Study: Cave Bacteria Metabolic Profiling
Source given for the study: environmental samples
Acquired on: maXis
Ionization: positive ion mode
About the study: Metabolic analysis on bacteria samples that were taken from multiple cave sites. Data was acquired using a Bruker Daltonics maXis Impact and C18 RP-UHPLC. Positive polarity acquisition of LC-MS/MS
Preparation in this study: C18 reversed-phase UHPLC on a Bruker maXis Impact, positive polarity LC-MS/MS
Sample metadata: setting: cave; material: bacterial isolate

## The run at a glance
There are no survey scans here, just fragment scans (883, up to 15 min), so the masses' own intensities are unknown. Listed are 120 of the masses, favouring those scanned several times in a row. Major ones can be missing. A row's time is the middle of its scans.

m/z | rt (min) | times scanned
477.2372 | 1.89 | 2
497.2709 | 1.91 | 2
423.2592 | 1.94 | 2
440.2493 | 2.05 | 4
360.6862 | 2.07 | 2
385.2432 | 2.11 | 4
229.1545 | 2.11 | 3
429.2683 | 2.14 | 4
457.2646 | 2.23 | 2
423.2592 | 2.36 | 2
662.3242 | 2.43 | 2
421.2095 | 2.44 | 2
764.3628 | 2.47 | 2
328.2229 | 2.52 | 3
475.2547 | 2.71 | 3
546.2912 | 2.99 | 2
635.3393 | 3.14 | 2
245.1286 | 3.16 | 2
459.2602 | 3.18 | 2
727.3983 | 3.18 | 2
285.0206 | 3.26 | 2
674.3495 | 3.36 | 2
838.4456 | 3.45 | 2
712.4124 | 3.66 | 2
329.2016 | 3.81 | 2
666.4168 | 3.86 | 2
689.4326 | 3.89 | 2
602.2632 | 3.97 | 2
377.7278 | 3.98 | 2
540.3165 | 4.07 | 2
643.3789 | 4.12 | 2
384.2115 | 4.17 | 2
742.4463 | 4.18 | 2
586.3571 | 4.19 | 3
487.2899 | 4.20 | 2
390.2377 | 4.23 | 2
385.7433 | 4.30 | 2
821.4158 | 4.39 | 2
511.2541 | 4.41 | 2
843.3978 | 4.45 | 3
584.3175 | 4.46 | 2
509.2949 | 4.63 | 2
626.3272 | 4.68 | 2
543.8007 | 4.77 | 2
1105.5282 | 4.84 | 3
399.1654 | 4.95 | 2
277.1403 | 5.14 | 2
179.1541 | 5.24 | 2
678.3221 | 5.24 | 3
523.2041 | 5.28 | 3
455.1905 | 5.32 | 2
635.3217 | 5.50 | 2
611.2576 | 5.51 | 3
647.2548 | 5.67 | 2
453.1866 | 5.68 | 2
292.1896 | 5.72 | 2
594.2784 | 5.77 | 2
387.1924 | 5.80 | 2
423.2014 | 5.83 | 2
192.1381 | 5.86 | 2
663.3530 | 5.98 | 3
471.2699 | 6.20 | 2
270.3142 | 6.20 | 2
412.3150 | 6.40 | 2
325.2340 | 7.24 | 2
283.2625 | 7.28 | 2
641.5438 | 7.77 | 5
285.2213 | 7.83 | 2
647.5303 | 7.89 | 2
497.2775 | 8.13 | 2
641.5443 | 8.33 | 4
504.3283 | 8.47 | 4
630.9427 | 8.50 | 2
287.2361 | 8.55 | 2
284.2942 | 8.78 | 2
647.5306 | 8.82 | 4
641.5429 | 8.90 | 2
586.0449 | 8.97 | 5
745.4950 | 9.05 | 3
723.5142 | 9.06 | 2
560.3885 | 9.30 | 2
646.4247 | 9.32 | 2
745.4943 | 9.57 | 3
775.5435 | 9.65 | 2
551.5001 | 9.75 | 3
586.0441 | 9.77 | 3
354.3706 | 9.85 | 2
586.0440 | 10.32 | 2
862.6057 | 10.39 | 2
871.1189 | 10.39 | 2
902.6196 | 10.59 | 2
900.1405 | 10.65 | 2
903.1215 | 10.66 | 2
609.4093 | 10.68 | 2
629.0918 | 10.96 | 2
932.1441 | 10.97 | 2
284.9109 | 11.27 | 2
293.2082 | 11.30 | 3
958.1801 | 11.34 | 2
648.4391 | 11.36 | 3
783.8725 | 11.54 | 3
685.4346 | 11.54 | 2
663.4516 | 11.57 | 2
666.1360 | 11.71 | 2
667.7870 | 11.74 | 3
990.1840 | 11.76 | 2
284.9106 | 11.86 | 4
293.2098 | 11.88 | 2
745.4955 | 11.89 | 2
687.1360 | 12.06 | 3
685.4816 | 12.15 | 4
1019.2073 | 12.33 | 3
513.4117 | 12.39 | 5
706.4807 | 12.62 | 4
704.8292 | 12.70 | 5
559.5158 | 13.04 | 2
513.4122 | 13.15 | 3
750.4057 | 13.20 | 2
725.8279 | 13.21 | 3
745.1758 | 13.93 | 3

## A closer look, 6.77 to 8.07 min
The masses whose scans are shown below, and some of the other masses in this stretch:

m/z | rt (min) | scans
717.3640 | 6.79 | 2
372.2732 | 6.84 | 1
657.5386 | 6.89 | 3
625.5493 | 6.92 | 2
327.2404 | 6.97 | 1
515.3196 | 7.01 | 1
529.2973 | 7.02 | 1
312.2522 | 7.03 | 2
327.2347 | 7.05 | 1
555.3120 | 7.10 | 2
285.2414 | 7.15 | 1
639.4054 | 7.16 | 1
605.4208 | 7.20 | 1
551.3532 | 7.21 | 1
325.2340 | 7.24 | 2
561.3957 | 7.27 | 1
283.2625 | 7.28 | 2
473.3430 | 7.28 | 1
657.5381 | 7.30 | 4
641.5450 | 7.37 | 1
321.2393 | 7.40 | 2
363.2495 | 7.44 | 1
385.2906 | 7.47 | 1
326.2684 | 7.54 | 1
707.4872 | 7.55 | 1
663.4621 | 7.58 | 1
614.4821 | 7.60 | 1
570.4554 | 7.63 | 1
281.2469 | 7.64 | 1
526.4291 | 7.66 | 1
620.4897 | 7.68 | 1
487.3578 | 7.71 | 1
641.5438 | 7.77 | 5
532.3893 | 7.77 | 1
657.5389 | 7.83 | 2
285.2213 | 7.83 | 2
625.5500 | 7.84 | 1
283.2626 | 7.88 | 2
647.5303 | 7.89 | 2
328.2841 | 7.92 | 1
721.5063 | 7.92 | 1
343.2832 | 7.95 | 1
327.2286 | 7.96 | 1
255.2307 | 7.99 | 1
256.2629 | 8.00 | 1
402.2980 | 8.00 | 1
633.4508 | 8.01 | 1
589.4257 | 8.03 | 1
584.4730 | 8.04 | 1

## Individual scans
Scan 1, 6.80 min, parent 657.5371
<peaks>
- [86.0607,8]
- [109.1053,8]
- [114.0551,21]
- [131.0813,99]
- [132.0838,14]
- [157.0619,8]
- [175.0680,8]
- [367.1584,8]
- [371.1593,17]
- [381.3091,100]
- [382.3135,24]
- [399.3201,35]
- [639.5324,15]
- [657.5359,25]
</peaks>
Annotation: Best ion formula, uncertain: C37H73N2O7+. Confidence 0.81.
Fragment ions:
86.0607: C4H8NO+
114.0551: C5H8NO2+
131.0813: C5H11N2O2+
157.0619: C6H9N2O3+
381.3091: C22H41N2O3+
399.3201: C22H43N2O4+
639.5324: C37H71N2O6+ loss of H2O
657.5359: precursor

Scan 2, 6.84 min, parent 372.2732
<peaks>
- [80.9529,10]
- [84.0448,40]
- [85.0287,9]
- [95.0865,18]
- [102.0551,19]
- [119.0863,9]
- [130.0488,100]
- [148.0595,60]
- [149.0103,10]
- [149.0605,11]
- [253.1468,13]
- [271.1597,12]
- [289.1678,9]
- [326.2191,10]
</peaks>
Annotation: C20H38NO5+; most likely C20H37NO5 as [M+H]+. No structure assigned. Confidence 0.79. Class: Carboxylic acids and derivatives.
Fragment ions:
84.0448: C4H6NO+
85.0287: C4H5O2+
95.0865: C7H11+
102.0551: C4H8NO2+
119.0863: C9H11+
130.0488: C5H8NO3+
148.0595: C5H10NO4+

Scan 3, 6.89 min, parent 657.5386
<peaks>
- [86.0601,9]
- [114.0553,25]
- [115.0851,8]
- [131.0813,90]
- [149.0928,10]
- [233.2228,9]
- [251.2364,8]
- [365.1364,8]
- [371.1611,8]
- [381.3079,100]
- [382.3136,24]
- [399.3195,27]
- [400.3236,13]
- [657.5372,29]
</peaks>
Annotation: Best ion formula, uncertain: C37H73N2O7+. Confidence 0.81.
Fragment ions:
86.0601: C4H8NO+
114.0553: C5H8NO2+
115.0851: C5H11N2O+
131.0813: C5H11N2O2+
149.0928: C5H13N2O3+
233.2228: C12H29N2O2+
251.2364: C17H31O+
381.3079: C22H41N2O3+
399.3195: C22H43N2O4+
657.5372: precursor

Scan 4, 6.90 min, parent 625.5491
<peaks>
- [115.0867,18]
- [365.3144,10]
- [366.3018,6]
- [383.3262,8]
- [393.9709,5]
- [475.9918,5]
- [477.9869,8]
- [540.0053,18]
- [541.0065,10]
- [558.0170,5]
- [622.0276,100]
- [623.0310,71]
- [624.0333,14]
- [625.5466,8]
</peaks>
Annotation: The ion is C37H73N2O5+. Much of the strong signal is not assigned to this ion.

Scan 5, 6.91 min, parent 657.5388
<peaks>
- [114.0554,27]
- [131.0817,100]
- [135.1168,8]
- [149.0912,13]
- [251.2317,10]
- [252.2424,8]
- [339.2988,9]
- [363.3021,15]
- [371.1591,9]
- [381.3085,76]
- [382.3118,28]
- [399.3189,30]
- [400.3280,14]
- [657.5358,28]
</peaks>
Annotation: Best ion formula, uncertain: C37H73N2O7+. Confidence 0.81.
Fragment ions:
114.0554: C5H8NO2+
131.0817: C5H11N2O2+
135.1168: C10H15+
149.0912: C5H13N2O3+
339.2988: C20H39N2O2+
381.3085: C22H41N2O3+
399.3189: C22H43N2O4+
657.5358: precursor

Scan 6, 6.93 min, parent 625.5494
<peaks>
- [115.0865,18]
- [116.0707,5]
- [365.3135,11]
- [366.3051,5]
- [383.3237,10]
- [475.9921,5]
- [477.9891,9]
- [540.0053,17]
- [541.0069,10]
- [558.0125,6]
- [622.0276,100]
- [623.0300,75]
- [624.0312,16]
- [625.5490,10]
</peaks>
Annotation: The ion is C37H73N2O5+. Much of the strong signal is not assigned to this ion.

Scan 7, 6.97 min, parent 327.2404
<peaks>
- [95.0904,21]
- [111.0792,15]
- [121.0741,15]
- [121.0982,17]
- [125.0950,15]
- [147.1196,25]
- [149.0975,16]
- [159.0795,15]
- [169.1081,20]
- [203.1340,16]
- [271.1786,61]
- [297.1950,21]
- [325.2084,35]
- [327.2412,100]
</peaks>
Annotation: Mass differences fit C4H8 to 271.1786. No formula scored well. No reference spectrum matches.

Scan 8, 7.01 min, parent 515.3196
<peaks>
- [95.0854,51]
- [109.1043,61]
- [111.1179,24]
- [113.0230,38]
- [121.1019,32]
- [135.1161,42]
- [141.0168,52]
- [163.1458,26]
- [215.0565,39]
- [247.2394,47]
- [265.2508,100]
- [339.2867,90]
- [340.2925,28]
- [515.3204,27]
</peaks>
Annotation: Mass differences fit C6H8O6 to 339.2867. Fragments with one fitting formula: 121.1019 C9H13+, 111.1179 C8H15+. No formula scored well. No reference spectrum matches.

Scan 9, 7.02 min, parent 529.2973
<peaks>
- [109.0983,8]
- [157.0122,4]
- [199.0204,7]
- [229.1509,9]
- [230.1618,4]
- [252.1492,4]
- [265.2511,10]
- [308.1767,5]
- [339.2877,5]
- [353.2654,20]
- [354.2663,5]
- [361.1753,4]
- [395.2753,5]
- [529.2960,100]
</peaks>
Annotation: Mass differences fit C6H8O6 to 353.2654. No formula scored well. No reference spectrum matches.

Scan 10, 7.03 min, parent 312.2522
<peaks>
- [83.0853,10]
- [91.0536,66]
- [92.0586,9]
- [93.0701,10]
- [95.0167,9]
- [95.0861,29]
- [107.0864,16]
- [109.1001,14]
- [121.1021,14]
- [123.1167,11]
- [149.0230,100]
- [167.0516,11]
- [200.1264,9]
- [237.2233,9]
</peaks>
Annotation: Best ion formula, uncertain: C18H34NO3+. Confidence 0.63.
Fragment ions:
83.0853: C6H11+
91.0536: C7H7+
93.0701: C7H9+
95.0861: C7H11+
107.0864: C8H11+
109.1001: C8H13+
121.1021: C9H13+
123.1167: C9H15+
200.1264: C10H18NO3+
237.2233: C16H29O+ loss of C2H5NO2

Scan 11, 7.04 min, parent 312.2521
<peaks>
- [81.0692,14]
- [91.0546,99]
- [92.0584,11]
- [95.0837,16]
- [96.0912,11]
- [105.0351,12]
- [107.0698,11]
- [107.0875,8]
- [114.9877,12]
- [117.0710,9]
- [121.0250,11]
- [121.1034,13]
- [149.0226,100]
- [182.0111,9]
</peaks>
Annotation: Fragments with one fitting formula: 107.0875 C8H11+, 107.0698 C4H11O3+. No formula scored well. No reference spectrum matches.

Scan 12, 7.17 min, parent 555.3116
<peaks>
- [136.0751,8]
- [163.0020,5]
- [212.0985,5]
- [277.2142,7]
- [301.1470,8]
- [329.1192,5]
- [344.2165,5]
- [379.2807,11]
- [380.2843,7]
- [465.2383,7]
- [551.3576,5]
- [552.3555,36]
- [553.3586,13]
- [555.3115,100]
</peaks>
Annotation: Mass differences fit C6H8O6 to 379.2807. No formula scored well. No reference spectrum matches.

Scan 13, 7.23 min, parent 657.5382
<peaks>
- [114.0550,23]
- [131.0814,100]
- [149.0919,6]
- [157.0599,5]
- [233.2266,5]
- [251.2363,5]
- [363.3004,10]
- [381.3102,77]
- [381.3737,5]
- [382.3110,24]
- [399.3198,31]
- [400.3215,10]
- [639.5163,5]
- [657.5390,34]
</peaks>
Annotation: Best ion formula, uncertain: C37H73N2O7+. Confidence 0.81.
Fragment ions:
114.0550: C5H8NO2+
131.0814: C5H11N2O2+
149.0919: C5H13N2O3+
157.0599: C6H9N2O3+
233.2266: C17H29+
251.2363: C17H31O+
381.3102: C22H41N2O3+
381.3737: C25H49O2+
399.3198: C22H43N2O4+
657.5390: precursor

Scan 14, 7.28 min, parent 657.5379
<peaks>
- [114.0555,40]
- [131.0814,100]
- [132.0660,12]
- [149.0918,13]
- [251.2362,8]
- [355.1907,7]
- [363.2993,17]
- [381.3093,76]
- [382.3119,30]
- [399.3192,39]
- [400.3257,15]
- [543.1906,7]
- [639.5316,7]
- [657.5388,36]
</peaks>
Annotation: Best ion formula, uncertain: C37H73N2O7+. Confidence 0.81.
Fragment ions:
114.0555: C5H8NO2+
131.0814: C5H11N2O2+
132.0660: C5H10NO3+
149.0918: C5H13N2O3+
251.2362: C17H31O+
381.3093: C22H41N2O3+
399.3192: C22H43N2O4+
639.5316: C37H71N2O6+ loss of H2O
657.5388: precursor

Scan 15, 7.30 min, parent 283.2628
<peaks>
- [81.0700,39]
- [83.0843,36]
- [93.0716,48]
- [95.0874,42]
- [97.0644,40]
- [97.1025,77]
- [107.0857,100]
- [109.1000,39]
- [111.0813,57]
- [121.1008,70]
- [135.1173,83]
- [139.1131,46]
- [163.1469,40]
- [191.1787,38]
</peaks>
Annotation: C18H35O2+; most likely C18H34O2 as [M+H]+. No structure assigned. Confidence 0.83.
Fragment ions:
81.0700: C6H9+
83.0843: C6H11+
93.0716: C7H9+
95.0874: C7H11+
97.0644: C6H9O+
97.1025: C7H13+
107.0857: C8H11+
109.1000: C8H13+
111.0813: C7H11O+
121.1008: C9H13+
135.1173: C10H15+
139.1131: C9H15O+

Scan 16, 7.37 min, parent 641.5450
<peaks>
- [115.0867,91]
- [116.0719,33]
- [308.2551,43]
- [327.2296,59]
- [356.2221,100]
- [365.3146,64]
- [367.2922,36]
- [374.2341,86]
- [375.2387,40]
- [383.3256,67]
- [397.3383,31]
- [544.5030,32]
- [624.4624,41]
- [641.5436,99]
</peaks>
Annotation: Best ion formula, uncertain: C37H73N2O6+. The call may need more than this one scan. Confidence 0.61.
Fragment ions:
115.0867: C5H11N2O+
116.0719: C5H10NO2+
308.2551: C19H34NO2+
365.3146: C22H41N2O2+
367.2922: C21H39N2O3+
383.3256: C22H43N2O3+
397.3383: C23H45N2O3+
544.5030: C36H66NO2+
641.5436: precursor

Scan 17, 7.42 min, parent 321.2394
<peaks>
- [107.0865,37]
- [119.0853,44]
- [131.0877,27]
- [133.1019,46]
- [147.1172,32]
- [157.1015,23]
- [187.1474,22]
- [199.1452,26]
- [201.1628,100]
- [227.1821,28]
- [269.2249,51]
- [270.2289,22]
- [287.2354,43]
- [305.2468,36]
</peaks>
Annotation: Best ion formula, uncertain: C20H33O3+. Confidence 0.71.
Fragment ions:
107.0865: C8H11+
119.0853: C9H11+
133.1019: C10H13+
147.1172: C11H15+
157.1015: C12H13+
187.1474: C14H19+
201.1628: C15H21+
227.1821: C17H23+

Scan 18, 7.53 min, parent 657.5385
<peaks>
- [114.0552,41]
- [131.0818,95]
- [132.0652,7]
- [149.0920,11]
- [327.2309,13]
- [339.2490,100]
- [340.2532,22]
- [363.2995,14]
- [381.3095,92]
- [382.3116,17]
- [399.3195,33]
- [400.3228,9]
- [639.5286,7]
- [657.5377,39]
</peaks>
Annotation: Best ion formula, uncertain: C37H73N2O7+. Confidence 0.81.
Fragment ions:
114.0552: C5H8NO2+
131.0818: C5H11N2O2+
132.0652: C5H10NO3+
149.0920: C5H13N2O3+
339.2490: C15H35N2O6+
381.3095: C22H41N2O3+
399.3195: C22H43N2O4+
639.5286: C37H71N2O6+ loss of H2O
657.5377: precursor

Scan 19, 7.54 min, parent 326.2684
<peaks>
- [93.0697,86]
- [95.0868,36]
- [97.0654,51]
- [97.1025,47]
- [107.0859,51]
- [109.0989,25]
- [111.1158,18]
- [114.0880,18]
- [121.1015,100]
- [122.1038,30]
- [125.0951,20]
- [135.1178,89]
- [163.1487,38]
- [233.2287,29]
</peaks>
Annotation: Probably FA 17:1 amide of glycine, C19H35NO3, as [M+H]+. Confidence 0.72.
Fragment ions:
93.0697: C7H9+
95.0868: C7H11+
97.0654: C6H9O+
97.1025: C7H13+
107.0859: C8H11+
111.1158: C8H15+
121.1015: C9H13+
125.0951: C8H13O+
135.1178: C10H15+
163.1487: C12H19+
233.2287: C17H29+ loss of C2H7NO3

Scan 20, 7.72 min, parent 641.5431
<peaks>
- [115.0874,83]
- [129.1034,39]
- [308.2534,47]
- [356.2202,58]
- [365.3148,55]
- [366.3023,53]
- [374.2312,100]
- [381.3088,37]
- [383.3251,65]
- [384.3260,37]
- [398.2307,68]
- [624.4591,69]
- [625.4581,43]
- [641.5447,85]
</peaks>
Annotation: Fragments with one fitting formula: 115.0874 C5H11N2O+. No formula scored well. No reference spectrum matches.

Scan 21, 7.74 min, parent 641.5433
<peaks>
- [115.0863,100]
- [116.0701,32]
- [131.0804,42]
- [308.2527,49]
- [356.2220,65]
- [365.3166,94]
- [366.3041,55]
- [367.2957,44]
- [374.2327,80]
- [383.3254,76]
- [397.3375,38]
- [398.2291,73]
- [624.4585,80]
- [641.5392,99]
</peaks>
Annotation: Fragments with one fitting formula: 116.0701 C5H10NO2+, 115.0863 C5H11N2O+. No formula scored well. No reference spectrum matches.

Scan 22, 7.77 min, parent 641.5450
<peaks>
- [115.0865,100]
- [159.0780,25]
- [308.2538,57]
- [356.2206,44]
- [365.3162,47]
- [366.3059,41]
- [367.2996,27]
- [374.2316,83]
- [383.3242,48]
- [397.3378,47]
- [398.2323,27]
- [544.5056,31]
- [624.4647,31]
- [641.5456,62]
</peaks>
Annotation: Best ion formula, uncertain: C37H73N2O6+. The call may need more than this one scan. Confidence 0.65.
Fragment ions:
115.0865: C5H11N2O+
159.0780: C6H11N2O3+
365.3162: C22H41N2O2+
367.2996: C21H39N2O3+
383.3242: C22H43N2O3+
544.5056: C36H66NO2+
641.5456: precursor

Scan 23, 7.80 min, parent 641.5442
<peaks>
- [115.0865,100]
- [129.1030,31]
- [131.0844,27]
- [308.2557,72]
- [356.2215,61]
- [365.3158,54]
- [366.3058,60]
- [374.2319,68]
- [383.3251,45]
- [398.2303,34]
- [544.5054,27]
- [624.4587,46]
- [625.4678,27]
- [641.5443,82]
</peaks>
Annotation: Fragments with one fitting formula: 115.0865 C5H11N2O+. No formula scored well. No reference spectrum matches.

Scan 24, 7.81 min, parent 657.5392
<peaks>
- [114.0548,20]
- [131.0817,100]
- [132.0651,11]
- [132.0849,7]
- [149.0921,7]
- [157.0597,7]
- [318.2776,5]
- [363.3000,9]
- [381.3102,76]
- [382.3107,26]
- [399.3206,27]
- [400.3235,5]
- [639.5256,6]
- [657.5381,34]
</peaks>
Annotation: C37H73N2O7+; most likely C37H72N2O7 as [M+H]+. No structure assigned. Confidence 0.70.
Fragment ions:
114.0548: C5H8NO2+
131.0817: C5H11N2O2+
132.0651: C5H10NO3+
149.0921: C5H13N2O3+
157.0597: C6H9N2O3+
318.2776: C21H36NO+
381.3102: C22H41N2O3+
399.3206: C22H43N2O4+
639.5256: C37H71N2O6+ loss of H2O
657.5381: precursor

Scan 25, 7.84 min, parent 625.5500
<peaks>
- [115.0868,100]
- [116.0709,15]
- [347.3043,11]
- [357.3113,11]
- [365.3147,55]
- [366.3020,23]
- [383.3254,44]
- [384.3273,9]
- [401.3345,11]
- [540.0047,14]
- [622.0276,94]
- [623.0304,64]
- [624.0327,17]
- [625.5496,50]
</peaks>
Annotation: C37H73N2O5+; most likely C37H72N2O5 as [M+H]+. No structure assigned. Confidence 1.00. Class: Carboxylic acids and derivatives.
Candidates for C37H72N2O5 [M+H]+, with the chance of each:
Ornithine-containing lipid, CC(C)CCCCCCCCCCCC(=O)OC(CCCCCCCCCCCC(C)C)CC(=O)NC(CCCN)C(=O)O (0.15)
CCCCCCCCCCCCCCC(CC(=O)NC(CCCN)C(=O)O)OC(=O)CCCCCCCCCCCC(C)C (in silico) (0.03)
something else (0.82)
Fragment ions:
115.0868: C5H11N2O+
116.0709: C5H10NO2+
357.3113: C20H41N2O3+
365.3147: C22H41N2O2+
366.3020: C22H40NO3+
383.3254: C22H43N2O3+
401.3345: C22H45N2O4+
625.5496: precursor

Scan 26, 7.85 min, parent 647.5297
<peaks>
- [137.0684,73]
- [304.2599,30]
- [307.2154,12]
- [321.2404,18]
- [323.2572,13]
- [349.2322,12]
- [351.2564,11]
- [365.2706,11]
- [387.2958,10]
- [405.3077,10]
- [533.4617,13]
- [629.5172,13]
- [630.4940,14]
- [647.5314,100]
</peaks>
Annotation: [M+Na]+ of C37H72N2O5; a weak lead is 5-amino-2-(9-undecanoyloxyhenicosanoylamino)pentanoic acid, CCCCCCCCCCCCC(CCCCCCCC(=O)NC(CCCN)C(=O)O)OC(=O)CCCCCCCCCC or something close to it. This ion alone may not settle the call. Confidence 0.52.
Fragment ions:
137.0684: C5H10N2NaO+
304.2599: C18H35NNaO+
349.2322: C19H34NaO4+
387.2958: C22H40N2NaO2+
405.3077: C22H42N2NaO3+
629.5172: C37H70N2NaO4+ loss of H2O
647.5314: precursor

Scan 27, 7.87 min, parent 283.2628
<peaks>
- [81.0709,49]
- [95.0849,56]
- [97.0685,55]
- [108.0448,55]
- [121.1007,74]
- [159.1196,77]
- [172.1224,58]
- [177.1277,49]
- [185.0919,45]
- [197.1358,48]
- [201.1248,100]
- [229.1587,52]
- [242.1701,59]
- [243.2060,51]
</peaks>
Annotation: Best ion formula, uncertain: C18H35O2+. Much of the strong signal is not assigned to this ion.

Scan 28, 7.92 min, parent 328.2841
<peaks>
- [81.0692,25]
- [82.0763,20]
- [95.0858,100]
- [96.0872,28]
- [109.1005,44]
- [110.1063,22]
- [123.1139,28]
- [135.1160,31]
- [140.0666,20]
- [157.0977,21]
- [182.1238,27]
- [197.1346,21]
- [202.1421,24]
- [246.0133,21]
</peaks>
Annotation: Best ion formula, uncertain: C19H38NO3+.

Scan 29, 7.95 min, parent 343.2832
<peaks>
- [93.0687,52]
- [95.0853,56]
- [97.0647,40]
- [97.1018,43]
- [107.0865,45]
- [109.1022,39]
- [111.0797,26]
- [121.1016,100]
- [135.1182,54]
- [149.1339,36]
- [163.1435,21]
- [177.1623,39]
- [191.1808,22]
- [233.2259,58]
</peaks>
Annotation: C20H39O4+; most likely C20H38O4 as [M+H]+. No structure assigned. Confidence 0.92. Class: Glycerolipids.
Fragment ions:
93.0687: C7H9+
95.0853: C7H11+
97.0647: C6H9O+
97.1018: C7H13+
107.0865: C8H11+
109.1022: C8H13+
111.0797: C7H11O+
121.1016: C9H13+
135.1182: C10H15+
149.1339: C11H17+
177.1623: C13H21+
233.2259: C17H29+

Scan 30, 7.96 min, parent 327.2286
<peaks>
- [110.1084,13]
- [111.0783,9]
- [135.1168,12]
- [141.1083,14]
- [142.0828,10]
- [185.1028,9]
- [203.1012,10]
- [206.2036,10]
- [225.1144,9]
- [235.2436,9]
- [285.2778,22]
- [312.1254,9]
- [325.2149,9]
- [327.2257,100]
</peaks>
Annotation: The ion is C20H32NaO2+. This ion alone may not settle the call.

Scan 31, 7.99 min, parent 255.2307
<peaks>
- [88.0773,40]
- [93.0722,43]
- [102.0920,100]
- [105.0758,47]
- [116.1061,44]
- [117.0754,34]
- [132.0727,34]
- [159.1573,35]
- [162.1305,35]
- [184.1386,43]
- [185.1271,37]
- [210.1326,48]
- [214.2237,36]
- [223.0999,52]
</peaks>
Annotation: Best ion formula, uncertain: C16H31O2+. A better scan would help confirm this. Much of the strong signal is not assigned to this ion.

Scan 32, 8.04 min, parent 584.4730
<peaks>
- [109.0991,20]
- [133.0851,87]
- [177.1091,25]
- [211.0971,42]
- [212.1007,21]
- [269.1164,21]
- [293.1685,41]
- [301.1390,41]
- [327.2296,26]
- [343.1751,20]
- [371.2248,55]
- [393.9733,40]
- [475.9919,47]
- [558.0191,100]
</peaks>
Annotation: Best ion formula, uncertain: C30H66NO9+. A better scan would help confirm this.

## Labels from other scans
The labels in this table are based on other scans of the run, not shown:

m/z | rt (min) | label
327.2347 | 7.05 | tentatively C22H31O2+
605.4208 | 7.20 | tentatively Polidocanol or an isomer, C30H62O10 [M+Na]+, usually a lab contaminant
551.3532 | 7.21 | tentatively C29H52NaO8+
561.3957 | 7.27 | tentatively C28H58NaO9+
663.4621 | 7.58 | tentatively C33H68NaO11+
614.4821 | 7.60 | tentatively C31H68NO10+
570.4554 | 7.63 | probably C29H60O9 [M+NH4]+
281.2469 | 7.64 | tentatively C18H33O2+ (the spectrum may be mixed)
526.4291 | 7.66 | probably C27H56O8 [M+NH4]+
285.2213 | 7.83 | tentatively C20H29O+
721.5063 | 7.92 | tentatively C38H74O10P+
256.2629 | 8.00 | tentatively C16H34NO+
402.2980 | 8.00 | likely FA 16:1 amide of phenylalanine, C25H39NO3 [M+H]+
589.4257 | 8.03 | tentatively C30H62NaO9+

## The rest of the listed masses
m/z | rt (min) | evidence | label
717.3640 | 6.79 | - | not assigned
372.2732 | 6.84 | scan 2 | probably C20H37NO5 [M+H]+
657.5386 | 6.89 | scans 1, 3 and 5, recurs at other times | tentatively C37H73N2O7+ (perhaps background, or a peak's tail)
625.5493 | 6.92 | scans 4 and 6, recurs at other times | probably C37H73N2O5+ (the spectrum may be mixed) (perhaps background, or a peak's tail)
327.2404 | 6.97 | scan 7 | not assigned
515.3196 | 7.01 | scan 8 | not assigned
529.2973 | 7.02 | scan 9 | not assigned
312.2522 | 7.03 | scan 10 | tentatively C18H34NO3+
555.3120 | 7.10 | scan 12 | not assigned
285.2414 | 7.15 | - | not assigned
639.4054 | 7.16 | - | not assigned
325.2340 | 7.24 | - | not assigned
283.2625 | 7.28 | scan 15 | probably C18H34O2 [M+H]+
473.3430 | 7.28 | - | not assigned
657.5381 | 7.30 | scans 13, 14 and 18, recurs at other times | tentatively C37H73N2O7+ (perhaps background, or a peak's tail)
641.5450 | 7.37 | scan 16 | tentatively C37H73N2O6+
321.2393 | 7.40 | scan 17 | tentatively C20H33O3+
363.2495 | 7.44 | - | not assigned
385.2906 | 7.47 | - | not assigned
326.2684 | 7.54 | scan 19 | likely FA 17:1 amide of glycine, C19H35NO3 [M+H]+
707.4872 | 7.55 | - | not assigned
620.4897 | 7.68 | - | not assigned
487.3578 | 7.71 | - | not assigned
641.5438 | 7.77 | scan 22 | tentatively C37H73N2O6+
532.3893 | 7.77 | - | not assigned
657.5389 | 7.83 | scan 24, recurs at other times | probably C37H72N2O7 [M+H]+ (perhaps background, or a peak's tail)
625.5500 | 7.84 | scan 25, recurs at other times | probably C37H72N2O5 [M+H]+ (perhaps background, or a peak's tail)
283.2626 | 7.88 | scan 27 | tentatively C18H35O2+ (the spectrum may be mixed)
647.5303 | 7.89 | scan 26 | tentatively 5-amino-2-(9-undecanoyloxyhenicosanoylamino)pentanoic acid or an isomer, C37H72N2O5 [M+Na]+
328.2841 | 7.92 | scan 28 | tentatively C19H38NO3+
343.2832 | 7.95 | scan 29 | probably C20H38O4 [M+H]+
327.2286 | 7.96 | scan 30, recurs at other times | probably C20H32NaO2+ (perhaps background, or a peak's tail)
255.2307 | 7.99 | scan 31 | tentatively C16H31O2+ (the spectrum may be mixed)
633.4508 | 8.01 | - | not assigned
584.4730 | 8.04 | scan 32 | tentatively C30H66NO9+